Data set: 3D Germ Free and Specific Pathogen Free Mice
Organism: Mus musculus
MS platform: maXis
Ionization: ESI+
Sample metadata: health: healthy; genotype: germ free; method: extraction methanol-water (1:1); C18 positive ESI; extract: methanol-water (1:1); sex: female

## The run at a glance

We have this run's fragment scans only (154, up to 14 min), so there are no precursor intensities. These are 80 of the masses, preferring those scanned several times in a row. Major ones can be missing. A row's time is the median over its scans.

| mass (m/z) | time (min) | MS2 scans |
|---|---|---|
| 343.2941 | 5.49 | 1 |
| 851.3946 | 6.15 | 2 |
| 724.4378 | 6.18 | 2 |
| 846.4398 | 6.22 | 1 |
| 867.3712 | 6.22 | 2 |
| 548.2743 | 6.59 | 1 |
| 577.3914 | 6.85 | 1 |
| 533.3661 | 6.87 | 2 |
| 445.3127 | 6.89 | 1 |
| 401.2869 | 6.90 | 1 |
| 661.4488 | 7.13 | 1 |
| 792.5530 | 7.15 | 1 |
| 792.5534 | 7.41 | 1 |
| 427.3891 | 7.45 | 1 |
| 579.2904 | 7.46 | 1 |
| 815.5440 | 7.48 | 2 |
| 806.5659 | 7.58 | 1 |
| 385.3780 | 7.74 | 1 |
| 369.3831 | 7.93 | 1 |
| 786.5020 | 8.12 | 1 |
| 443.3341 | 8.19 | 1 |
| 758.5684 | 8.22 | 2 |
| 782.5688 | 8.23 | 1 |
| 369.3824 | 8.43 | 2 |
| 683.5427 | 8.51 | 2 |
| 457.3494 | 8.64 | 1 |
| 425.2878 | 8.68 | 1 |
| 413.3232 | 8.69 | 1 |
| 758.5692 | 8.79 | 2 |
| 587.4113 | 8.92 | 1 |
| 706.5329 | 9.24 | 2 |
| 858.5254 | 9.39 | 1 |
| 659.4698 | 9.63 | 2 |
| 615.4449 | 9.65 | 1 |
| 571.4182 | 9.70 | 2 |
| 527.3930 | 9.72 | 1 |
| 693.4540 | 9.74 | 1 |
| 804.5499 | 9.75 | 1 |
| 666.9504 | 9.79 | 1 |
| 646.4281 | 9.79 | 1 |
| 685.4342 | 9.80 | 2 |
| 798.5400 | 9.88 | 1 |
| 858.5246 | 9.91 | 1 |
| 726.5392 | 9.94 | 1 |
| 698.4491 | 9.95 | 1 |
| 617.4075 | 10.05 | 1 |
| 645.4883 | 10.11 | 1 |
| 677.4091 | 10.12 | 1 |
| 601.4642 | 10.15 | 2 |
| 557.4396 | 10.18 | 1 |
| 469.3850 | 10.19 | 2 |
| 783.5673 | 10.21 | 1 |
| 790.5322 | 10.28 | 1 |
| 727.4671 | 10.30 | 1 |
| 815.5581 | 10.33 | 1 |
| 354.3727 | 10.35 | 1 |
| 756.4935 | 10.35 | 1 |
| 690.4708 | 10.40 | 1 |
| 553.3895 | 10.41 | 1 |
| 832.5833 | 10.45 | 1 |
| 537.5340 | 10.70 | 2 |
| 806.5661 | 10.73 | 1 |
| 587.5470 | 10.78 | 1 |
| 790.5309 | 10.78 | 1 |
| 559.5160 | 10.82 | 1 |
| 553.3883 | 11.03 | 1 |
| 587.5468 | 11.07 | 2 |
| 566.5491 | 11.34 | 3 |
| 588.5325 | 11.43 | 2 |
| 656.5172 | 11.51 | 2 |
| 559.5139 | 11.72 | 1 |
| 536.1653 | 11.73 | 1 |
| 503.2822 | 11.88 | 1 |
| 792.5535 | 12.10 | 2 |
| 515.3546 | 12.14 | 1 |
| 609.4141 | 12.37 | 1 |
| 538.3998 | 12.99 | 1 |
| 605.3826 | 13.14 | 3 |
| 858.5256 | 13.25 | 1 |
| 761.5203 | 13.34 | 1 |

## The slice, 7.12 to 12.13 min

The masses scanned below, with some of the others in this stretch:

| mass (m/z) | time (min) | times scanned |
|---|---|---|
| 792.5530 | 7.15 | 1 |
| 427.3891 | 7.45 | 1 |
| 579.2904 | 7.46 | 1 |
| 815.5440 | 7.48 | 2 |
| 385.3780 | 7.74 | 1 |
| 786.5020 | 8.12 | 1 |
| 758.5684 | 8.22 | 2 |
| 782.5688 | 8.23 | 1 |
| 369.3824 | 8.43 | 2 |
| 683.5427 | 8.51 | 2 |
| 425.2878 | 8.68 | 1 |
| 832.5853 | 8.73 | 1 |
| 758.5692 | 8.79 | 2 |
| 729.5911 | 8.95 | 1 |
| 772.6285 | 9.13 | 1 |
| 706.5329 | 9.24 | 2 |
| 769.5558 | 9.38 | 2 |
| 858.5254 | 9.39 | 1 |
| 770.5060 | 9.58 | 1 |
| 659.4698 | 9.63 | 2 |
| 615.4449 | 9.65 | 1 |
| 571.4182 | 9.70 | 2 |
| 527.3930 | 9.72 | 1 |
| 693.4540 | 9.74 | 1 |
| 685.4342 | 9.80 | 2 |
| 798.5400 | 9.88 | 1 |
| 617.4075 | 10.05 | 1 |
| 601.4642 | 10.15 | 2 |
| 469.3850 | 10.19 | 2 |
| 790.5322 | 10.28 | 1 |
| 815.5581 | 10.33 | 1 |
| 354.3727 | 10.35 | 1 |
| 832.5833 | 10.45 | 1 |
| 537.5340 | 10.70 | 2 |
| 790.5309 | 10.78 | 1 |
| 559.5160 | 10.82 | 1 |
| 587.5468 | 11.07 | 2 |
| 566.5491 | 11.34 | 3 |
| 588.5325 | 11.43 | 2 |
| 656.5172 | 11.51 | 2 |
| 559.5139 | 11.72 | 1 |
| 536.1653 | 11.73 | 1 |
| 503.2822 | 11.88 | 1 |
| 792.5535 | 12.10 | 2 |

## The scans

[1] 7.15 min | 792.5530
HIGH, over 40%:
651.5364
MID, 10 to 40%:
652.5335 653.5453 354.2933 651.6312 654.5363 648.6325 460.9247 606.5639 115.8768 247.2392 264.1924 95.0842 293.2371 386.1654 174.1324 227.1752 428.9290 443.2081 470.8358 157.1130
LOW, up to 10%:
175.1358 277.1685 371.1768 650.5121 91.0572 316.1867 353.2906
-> [M+H]+ of PE 40:6, C45H78NO8P (rule-based lipid annotation).
Peaks:
651.5364 C43H71O4+
606.5639 C42H72NO+
443.2081 C21H34NO7P+•
371.1768 C22H28O3P+
316.1867 C12H31NO6P+

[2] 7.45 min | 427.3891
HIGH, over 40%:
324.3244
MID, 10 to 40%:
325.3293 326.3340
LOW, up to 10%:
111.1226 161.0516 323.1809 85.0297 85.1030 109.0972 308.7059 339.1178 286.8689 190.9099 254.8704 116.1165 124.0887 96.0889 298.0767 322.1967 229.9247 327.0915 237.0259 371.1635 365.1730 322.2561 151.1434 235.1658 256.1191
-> Ion C25H51N2O3+, likely [M+H]+ of C25H50N2O3; structure open. Class: Carboxylic acids and derivatives.
Possible structures for C25H50N2O3 [M+H]+ (probability):
carboxymethyl-dimethyl-[3-(octadecanoylamino)propyl]azanium, CCCCCCCCCCCCCCCCCC(=O)NCCC[N+](C)(C)CC(=O)[O-] 38%
CC(C)CCCCCCCCCCCCCCC(=O)NCCC[N+](C)(C)CC(=O)[O-] 6%
not listed 56%
Peaks:
324.3244 C21H42NO+

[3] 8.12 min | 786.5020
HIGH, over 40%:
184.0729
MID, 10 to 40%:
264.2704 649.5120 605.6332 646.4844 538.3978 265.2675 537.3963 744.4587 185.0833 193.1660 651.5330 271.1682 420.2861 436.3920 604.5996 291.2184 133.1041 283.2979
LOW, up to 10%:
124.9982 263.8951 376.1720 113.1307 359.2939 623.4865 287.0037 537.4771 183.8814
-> Precursor ion composition C45H73NO8P+; no structure assigned.
Peaks:
744.4587 C42H67NO8P+ (loss of C3H6)
651.5330 C43H71O4+
537.3963 C35H53O4+
420.2861 C21H43NO5P+
359.2939 C24H39O2+
291.2184 C18H29NO2+•
283.2979 C19H39O+
185.0833 C12H11NO+•
184.0729 C5H15NO4P+

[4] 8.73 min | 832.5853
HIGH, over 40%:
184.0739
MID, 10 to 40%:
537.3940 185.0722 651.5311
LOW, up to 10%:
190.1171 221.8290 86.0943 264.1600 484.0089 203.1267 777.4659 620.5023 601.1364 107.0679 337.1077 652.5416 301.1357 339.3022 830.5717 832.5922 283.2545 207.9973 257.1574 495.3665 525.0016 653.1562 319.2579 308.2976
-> phosphatidylcholine; PC 40:7; C48H82NO8P; [M+H]+.
Peaks:
832.5922 precursor
337.1077 C20H17O5+
264.1600 C15H22NO3+
203.1267 C10H19O4+
184.0739 C5H15NO4P+

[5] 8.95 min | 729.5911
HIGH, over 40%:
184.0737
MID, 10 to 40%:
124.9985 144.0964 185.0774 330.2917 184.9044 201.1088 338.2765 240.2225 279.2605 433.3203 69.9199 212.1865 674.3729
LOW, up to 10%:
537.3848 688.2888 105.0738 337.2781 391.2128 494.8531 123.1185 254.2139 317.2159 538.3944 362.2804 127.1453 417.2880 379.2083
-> Lipid: SM 36:2;O2 (C41H81N2O6P, [M+H]+). Sum composition; the individual chains are not resolved.
Peaks:
433.3203 C22H46N2O4P+
417.2880 C21H42N2O4P+
362.2804 C19H41NO3P+
184.0737 C5H15NO4P+
124.9985 C4HN2O3+

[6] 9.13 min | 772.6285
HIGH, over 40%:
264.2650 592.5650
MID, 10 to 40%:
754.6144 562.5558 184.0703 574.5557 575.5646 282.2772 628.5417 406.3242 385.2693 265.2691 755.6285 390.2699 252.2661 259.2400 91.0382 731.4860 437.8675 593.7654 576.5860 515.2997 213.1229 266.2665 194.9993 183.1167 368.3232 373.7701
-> The ion is C44H86NO9+.

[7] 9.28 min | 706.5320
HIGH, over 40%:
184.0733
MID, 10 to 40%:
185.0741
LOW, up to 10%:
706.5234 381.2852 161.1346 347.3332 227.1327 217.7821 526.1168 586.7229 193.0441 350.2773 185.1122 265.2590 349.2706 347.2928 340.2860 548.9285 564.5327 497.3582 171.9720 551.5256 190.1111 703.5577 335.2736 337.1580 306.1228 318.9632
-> A weak lead: PC 30:0, C38H76NO8P, [M+H]+. This scan alone may not settle the call.
Peaks:
564.5327 C36H70NO3+
497.3582 C25H54O7P+
347.2928 C23H39O2+
340.2860 C20H38NO3+
335.2736 C25H35+
184.0733 C5H15NO4P+

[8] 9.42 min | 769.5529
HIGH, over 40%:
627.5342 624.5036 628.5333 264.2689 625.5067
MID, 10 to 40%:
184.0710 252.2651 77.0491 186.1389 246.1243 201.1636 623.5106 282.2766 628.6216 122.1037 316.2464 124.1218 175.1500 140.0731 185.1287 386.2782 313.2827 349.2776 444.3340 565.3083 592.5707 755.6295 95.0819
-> Precursor loses C2H8NO4P to 628.5333. No formula scored well. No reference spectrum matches.

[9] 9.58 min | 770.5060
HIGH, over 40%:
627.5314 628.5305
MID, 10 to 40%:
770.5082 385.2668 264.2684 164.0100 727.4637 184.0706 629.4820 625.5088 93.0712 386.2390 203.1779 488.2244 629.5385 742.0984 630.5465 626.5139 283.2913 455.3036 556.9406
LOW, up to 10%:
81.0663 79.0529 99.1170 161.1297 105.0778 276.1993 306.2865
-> Small ions: 99.1170 C7H15+. No formula scored well. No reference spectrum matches.

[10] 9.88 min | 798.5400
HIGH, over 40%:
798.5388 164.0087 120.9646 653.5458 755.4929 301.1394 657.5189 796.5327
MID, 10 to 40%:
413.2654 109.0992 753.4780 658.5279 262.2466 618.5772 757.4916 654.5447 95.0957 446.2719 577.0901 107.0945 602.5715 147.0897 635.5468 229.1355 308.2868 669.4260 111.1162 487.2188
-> Precursor loses C2H8NO4P to 657.5189. Small ions: 111.1162 C8H15+. No formula scored well. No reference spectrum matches.

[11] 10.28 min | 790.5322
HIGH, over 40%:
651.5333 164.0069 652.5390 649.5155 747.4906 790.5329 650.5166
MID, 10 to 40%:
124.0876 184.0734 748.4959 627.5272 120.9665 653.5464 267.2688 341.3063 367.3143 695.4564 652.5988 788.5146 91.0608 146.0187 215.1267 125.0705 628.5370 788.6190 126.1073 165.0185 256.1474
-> Best ion formula, uncertain: C45H77NO8P+. This scan alone may not settle the call.

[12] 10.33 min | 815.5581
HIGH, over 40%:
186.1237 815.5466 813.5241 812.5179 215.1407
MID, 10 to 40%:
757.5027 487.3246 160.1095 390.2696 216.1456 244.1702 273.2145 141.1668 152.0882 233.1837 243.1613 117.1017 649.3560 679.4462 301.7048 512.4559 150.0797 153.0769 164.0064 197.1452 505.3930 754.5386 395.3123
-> Best ion formula, uncertain: C46H81NaO8P+. This ion alone may not settle the call.

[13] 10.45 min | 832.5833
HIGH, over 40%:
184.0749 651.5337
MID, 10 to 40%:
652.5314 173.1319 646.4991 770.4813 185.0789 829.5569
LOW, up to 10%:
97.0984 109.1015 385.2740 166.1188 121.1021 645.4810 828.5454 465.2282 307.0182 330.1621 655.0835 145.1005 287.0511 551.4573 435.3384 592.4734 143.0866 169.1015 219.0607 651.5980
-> Ion C48H83NO8P+, likely [M+H]+ of C48H82NO8P; structure open. Class: Glycerophospholipids.
Peaks:
646.4991 C39H69NO4P+
551.4573 C34H64O3P+
385.2740 C25H37O3+
184.0749 C12H10NO+
173.1319 C13H17+
169.1015 C13H13+
145.1005 C11H13+
121.1021 C9H13+
109.1015 C8H13+

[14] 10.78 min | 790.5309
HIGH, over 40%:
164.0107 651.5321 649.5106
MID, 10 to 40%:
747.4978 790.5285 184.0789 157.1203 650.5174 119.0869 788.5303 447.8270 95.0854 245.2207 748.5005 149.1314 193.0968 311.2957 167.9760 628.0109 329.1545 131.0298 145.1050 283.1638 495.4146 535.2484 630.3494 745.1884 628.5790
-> Precursor loses C2H8NO4P to 649.5106. Small ions: 95.0854 C7H11+. No formula scored well. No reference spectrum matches.

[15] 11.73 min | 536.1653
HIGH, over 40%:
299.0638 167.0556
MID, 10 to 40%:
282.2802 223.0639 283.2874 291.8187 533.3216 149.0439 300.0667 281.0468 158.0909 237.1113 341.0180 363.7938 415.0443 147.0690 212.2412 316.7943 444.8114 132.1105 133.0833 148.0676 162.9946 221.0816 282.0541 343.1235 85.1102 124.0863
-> Small ions: 124.0863 C6H10N3+. No formula scored well. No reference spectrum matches.

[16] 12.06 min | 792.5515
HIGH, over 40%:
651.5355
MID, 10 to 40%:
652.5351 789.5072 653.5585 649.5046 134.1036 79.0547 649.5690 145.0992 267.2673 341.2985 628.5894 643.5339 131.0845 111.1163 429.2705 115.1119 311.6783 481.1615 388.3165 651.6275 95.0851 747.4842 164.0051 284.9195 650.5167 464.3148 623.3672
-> Fragments are those of a phosphatidylethanolamine. Mass fits PE 40:6, C45H78NO8P, as [M+H]+.
Peaks:
651.5355 C43H71O4+
650.5167 C42H68NO4+
623.3672 C34H56O8P+
464.3148 C23H47NO6P+
267.2673 C18H35O+
115.1119 C7H15O+
111.1163 C8H15+
95.0851 C7H11+
79.0547 C6H7+

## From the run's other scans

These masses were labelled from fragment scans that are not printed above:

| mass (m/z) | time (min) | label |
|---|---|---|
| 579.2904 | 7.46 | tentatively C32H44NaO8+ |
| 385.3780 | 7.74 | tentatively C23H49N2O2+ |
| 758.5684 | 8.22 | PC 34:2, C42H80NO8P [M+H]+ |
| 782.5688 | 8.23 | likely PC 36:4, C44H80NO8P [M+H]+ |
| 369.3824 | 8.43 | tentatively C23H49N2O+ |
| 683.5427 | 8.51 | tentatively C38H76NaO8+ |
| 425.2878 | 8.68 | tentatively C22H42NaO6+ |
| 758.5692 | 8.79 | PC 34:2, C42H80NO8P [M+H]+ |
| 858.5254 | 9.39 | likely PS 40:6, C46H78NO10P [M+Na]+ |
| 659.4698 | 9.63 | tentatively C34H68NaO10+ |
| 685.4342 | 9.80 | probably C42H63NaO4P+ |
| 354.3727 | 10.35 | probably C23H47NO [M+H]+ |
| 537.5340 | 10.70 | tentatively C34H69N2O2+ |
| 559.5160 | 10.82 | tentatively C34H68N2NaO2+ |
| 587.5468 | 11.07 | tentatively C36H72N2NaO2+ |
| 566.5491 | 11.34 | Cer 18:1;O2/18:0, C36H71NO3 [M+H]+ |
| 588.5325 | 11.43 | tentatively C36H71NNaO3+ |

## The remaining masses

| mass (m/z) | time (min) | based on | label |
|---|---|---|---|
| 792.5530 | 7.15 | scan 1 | PE 40:6, C45H78NO8P [M+H]+ |
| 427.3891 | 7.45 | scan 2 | probably C25H50N2O3 [M+H]+ |
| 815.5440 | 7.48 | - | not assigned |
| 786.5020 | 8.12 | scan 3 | C45H73NO8P+ |
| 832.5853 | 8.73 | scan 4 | PC 40:7, C48H82NO8P [M+H]+ |
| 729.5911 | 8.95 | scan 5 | SM 36:2;O2, C41H81N2O6P [M+H]+ |
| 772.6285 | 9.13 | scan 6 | probably C44H86NO9+ |
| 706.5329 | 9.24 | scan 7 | tentatively PC 30:0, C38H76NO8P [M+H]+ |
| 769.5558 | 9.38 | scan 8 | not assigned |
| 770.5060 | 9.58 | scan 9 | not assigned |
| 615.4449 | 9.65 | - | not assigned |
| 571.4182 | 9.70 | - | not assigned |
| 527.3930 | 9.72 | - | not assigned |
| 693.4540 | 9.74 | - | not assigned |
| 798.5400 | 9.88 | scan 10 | not assigned |
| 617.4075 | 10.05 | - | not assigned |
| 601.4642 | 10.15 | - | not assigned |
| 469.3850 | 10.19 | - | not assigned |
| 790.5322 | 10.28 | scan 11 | tentatively C45H77NO8P+ |
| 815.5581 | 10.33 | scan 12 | tentatively C46H81NaO8P+ |
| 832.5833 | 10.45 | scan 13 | probably C48H82NO8P [M+H]+ |
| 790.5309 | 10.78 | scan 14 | not assigned |
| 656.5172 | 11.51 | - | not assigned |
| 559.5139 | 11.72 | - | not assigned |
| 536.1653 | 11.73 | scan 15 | not assigned |
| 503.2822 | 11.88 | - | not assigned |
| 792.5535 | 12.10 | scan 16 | PE 40:6, C45H78NO8P [M+H]+ |